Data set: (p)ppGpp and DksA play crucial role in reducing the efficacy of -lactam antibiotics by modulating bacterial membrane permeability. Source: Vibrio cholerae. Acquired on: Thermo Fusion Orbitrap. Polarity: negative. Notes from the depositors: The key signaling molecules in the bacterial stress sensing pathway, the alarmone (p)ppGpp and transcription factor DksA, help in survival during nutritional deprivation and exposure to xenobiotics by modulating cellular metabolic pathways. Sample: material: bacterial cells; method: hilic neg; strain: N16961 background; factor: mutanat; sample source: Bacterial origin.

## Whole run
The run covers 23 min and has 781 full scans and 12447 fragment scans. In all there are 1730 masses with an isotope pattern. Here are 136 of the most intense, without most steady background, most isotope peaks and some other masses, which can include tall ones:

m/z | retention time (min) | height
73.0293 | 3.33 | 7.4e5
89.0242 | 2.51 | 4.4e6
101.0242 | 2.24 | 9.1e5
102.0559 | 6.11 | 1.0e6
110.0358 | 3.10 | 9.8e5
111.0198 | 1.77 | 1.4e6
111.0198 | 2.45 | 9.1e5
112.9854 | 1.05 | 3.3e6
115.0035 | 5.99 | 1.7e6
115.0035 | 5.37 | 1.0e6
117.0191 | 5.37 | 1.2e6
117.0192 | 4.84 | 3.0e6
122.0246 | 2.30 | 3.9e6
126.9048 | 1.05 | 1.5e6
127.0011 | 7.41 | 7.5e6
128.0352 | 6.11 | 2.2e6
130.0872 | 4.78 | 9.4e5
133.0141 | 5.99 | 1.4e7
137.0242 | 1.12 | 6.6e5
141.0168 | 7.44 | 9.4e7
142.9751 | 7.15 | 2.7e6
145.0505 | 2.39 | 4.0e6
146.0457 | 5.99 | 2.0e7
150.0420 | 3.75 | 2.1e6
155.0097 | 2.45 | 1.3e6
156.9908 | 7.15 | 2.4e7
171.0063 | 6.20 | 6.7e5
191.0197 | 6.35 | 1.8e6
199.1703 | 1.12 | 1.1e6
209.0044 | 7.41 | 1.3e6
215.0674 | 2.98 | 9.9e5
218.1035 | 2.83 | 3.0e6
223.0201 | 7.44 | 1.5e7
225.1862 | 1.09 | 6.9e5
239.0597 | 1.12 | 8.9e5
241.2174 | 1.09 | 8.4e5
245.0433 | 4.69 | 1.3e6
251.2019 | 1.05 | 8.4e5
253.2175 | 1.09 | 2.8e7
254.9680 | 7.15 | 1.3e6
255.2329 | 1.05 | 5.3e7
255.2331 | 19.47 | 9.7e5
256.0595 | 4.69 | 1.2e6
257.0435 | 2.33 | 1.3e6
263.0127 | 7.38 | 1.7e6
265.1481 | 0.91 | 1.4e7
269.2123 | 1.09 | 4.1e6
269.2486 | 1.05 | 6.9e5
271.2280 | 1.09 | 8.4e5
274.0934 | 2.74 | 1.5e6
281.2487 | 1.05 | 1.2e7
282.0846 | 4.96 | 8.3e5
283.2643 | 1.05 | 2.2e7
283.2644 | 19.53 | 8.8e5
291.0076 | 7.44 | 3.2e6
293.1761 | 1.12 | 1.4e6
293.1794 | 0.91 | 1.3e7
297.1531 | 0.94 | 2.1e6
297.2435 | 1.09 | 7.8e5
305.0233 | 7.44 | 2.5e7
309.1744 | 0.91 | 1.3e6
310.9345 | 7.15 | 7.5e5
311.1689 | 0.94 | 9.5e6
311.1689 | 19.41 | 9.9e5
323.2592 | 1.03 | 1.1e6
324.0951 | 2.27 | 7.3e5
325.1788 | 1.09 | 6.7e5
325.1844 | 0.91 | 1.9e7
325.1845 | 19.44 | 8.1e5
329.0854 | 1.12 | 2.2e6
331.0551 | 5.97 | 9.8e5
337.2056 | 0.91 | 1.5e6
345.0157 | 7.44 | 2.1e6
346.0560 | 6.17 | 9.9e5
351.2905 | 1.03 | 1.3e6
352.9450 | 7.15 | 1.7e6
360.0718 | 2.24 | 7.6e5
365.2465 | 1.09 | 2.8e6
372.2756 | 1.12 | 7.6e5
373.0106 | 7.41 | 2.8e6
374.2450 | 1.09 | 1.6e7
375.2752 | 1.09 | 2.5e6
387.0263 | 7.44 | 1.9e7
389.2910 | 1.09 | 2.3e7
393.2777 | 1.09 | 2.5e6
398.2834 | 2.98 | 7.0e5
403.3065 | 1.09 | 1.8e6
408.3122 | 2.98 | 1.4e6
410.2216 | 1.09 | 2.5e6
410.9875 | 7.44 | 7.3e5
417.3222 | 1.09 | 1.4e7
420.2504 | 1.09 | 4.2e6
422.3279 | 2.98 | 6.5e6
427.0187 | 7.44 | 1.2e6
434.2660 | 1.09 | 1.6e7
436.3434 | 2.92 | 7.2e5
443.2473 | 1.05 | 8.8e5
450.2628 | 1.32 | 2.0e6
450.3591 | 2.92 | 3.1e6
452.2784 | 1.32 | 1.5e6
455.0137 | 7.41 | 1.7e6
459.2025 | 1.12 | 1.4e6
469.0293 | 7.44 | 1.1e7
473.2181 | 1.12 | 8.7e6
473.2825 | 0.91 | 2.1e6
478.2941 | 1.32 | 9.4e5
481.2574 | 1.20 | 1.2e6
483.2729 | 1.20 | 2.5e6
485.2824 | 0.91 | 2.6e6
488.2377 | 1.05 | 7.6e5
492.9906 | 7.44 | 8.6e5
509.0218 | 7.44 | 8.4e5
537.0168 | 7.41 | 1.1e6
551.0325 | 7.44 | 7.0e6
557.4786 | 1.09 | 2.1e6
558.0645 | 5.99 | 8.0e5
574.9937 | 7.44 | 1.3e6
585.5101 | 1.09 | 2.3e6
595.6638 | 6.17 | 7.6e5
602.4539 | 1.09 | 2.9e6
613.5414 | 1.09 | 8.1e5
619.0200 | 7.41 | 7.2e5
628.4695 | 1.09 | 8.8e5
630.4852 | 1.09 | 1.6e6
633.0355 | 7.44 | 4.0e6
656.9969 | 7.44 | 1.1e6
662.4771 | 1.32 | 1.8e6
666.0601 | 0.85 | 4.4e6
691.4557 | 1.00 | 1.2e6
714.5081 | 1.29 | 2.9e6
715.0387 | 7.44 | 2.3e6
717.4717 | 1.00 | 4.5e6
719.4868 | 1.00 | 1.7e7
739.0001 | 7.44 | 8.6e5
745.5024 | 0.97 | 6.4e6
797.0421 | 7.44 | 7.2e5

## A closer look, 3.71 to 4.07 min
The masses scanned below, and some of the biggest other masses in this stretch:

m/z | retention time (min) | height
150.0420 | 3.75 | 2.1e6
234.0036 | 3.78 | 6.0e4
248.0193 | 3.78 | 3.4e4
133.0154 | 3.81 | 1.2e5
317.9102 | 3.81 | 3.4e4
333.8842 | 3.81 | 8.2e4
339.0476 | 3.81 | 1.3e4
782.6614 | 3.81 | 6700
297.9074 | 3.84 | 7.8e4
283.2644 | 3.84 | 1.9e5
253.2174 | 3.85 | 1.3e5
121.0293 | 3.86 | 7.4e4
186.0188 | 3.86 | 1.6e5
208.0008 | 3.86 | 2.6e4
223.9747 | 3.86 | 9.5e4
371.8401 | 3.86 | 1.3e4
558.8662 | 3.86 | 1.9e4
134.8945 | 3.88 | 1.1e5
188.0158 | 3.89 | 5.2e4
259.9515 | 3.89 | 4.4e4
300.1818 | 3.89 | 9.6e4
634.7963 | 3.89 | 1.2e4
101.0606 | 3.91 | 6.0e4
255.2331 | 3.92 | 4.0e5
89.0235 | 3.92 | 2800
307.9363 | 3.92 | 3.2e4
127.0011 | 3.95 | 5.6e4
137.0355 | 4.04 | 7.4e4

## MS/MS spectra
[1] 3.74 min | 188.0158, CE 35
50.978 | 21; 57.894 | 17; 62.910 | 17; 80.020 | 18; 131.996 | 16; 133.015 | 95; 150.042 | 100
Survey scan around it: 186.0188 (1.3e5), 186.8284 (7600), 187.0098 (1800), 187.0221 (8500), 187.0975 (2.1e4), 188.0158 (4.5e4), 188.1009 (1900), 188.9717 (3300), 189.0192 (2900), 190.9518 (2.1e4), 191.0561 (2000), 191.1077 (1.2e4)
Likely guanine, Nc1nc(O)c2[nH]cnc2n1 (C5H5N5O, [M+Cl]-). The selected precursor is its M+2 isotope peak.

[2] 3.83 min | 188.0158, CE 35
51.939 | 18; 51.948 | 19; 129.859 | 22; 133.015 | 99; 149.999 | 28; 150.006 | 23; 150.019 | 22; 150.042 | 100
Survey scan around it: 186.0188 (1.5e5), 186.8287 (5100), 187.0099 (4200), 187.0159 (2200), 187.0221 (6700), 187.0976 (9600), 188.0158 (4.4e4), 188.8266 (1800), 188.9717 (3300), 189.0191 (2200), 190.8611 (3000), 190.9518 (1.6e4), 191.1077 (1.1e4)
Likely guanine, Nc1nc(O)c2[nH]cnc2n1 (C5H5N5O, [M+Cl]-). The selected precursor is its M+2 isotope peak.

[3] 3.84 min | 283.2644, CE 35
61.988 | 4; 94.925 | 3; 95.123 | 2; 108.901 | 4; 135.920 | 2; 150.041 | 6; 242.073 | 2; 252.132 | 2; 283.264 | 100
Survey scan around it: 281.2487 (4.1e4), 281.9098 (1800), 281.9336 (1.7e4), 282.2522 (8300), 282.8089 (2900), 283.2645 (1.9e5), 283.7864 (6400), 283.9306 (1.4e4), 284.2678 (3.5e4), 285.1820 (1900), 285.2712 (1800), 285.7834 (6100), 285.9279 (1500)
Tentative composition C18H35O2-.

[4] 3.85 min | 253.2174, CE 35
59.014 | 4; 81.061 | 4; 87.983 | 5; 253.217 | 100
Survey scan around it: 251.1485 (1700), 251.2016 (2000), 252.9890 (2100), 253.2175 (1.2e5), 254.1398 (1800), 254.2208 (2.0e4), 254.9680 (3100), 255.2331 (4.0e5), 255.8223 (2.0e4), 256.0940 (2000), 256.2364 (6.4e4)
Tentative composition C16H29O2-. A better scan would help confirm this.

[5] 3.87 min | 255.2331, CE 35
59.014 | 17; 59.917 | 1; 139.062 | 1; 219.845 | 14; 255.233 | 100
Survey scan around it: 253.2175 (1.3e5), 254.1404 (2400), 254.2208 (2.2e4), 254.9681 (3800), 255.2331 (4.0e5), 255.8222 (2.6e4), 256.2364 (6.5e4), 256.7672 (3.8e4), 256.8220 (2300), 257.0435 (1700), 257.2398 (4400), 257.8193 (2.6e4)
Composition C16H31O2-; not identified further.
Assigned peaks:
  59.014 = C2H3O2-
  255.233 = C16H31O2- (precursor)
Possible structures for C16H32O2 [M-H]- (probability):
  Tetradecyl acetate, CCCCCCCCCCCCCCOC(C)=O: 9%
  tetradecan-2-yl acetate, CCCCCCCCCCCCC(C)OC(C)=O: 4%
  none of these: 87%

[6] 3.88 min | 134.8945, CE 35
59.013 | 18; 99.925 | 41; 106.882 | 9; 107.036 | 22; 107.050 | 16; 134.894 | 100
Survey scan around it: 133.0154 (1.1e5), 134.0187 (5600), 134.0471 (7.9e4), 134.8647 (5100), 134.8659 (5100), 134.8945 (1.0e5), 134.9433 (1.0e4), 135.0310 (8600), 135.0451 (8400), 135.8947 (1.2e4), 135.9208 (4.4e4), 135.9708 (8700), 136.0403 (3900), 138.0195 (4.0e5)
No formula scored well. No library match.

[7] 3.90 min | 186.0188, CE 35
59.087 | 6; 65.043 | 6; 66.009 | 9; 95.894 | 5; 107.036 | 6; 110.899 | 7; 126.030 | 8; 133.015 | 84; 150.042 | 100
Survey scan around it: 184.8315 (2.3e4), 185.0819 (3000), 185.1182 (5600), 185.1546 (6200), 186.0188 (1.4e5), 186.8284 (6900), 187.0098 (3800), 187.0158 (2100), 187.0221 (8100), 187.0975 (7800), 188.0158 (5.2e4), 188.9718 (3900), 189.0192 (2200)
Likely guanine, Nc1nc(O)c2[nH]cnc2n1 (C5H5N5O, [M+Cl]-).
Assigned peaks:
  107.036 = C4H3N4- (CH2ClNO lost)
  150.042 = C5H4N5O- (HCl lost)
Possible structures for C5H5N5O [M+Cl]- (probability):
  guanine, Nc1nc(O)c2[nH]cnc2n1: 85%
  none of these: 15%

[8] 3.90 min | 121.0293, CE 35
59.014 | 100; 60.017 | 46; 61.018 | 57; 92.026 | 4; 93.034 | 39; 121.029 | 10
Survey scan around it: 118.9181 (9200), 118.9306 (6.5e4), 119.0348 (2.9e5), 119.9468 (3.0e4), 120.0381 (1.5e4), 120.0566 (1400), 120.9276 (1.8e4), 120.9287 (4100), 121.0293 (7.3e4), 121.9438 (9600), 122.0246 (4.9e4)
C7H5O2-; most likely C7H6O2 as [M-H]-. No structure assigned.

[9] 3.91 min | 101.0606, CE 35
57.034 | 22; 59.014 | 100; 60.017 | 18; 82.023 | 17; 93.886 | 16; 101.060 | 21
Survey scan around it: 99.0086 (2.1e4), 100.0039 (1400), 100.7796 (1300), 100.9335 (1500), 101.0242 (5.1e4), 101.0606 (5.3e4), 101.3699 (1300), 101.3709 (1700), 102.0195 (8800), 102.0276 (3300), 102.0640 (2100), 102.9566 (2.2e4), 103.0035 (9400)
Tentative composition C5H9O2-. The spectrum may be mixed.
Assigned peaks:
  57.034 = C3H5O- (C2H4O lost)
  59.014 = C2H3O2- (C3H6 lost)
  101.060 = C5H9O2- (precursor)

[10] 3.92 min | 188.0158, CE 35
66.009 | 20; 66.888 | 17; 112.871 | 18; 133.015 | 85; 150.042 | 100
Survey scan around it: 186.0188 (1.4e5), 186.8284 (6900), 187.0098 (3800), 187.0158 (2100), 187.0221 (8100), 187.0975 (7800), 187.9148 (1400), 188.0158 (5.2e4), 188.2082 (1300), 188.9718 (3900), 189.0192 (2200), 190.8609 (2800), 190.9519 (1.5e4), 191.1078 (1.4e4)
C5H5ClN5O-; most likely C5H6ClN5O as [M-H]-. No structure assigned. The selected precursor is its M+2 isotope peak.

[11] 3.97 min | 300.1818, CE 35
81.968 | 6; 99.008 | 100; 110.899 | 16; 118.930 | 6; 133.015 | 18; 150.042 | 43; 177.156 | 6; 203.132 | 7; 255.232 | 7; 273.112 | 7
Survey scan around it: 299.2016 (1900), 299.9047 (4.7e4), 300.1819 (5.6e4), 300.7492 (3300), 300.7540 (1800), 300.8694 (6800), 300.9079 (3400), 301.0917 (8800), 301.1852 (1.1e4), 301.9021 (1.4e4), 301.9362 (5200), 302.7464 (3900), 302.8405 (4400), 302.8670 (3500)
Tentative composition C15H26NO5-. A better scan would help confirm this. The spectrum may be mixed.
Assigned peaks:
  99.008 = C4H3O3-

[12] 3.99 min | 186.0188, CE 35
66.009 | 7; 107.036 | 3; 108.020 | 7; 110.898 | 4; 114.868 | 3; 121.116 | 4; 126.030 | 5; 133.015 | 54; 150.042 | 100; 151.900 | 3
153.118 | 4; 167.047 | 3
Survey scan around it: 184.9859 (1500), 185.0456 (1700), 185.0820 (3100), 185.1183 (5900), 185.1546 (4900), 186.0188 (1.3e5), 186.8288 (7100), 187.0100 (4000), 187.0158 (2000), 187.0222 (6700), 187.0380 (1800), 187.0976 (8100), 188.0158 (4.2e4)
Likely guanine, Nc1nc(O)c2[nH]cnc2n1 (C5H5N5O, [M+Cl]-).
Assigned peaks:
  108.020 = C4H2N3O- (CH3ClN2 lost)
  150.042 = C5H4N5O- (HCl lost)
Possible structures for C5H5N5O [M+Cl]- (probability):
  guanine, Nc1nc(O)c2[nH]cnc2n1: 85%
  none of these: 15%

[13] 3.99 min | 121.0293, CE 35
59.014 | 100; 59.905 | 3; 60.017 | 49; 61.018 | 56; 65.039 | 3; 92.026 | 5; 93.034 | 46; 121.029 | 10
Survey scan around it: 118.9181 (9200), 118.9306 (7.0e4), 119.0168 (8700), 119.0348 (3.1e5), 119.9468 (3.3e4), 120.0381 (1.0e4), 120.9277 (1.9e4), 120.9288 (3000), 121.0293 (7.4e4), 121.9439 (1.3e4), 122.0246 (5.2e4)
C7H5O2-; most likely C7H6O2 as [M-H]-. No structure assigned.

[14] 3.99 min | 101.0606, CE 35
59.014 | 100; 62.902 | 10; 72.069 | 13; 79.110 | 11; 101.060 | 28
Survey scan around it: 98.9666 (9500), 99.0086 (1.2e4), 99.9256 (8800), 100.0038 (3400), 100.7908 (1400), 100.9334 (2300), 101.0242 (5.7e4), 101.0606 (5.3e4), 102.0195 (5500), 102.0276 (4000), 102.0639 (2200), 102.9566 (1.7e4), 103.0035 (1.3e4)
Tentative composition C5H9O2-. The spectrum may be mixed.
Assigned peaks:
  59.014 = C2H3O2- (C3H6 lost)
  101.060 = C5H9O2- (precursor)

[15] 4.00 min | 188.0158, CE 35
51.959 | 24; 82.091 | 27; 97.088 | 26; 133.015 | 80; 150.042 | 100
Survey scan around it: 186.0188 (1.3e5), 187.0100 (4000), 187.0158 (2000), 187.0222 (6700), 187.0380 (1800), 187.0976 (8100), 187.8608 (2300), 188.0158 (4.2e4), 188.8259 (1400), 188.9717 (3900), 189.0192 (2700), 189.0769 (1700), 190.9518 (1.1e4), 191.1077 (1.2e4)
Likely guanine, Nc1nc(O)c2[nH]cnc2n1 (C5H5N5O, [M+Cl]-). The selected precursor is its M+2 isotope peak.

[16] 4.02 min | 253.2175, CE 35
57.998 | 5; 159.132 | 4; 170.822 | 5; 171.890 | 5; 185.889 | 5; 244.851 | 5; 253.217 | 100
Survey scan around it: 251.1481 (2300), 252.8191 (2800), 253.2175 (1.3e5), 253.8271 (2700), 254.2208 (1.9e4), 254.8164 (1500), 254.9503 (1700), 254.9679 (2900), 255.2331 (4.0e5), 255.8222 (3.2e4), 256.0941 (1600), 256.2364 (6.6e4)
Tentative composition C16H29O2-.

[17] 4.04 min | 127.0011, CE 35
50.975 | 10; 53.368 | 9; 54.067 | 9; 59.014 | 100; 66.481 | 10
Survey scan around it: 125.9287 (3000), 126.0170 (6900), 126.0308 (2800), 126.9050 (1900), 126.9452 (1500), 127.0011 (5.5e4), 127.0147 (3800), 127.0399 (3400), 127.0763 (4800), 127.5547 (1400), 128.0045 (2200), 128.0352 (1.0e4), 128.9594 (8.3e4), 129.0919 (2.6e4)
Tentative composition C3H4NaO4-. This ion alone may not settle the call.
Assigned peaks:
  59.014 = C2H3O2- (CHNaO2 lost)

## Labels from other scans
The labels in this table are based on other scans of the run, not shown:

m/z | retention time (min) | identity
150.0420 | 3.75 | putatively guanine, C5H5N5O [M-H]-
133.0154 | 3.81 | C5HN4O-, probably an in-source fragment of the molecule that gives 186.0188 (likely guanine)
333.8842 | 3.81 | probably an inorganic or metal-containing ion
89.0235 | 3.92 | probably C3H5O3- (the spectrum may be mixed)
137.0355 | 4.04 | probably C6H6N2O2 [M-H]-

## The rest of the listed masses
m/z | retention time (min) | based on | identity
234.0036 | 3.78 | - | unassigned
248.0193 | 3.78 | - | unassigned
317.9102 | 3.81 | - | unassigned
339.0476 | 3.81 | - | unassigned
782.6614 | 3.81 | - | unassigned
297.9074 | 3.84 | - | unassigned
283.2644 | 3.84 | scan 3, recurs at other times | tentatively C18H35O2- (perhaps background, or a peak's tail)
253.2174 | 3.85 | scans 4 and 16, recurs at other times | tentatively C16H29O2- (perhaps background, or a peak's tail)
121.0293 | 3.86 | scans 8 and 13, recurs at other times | probably C7H6O2 [M-H]- (perhaps background, or a peak's tail)
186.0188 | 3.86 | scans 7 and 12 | likely guanine, C5H5N5O [M+Cl]-
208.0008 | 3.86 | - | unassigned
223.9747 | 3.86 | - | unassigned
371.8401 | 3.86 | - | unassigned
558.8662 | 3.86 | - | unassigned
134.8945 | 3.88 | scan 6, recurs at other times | unassigned (perhaps background, or a peak's tail)
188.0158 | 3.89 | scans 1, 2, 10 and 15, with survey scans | probably an isotope peak of 186.0188
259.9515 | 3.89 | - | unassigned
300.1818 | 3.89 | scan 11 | tentatively C15H26NO5- (the spectrum may be mixed)
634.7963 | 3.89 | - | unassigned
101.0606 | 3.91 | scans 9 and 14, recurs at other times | tentatively C5H9O2- (the spectrum may be mixed) (perhaps background, or a peak's tail)
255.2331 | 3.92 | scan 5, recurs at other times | C16H31O2- (perhaps background, or a peak's tail)
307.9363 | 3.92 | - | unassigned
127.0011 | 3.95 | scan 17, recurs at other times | tentatively C3H4NaO4- (perhaps background, or a peak's tail)

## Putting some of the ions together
- At 3.86 min, 2 masses probably come from one molecule, likely guanine (C5H5N5O): 186.0188 [M+Cl]- and 133.0154 fragment.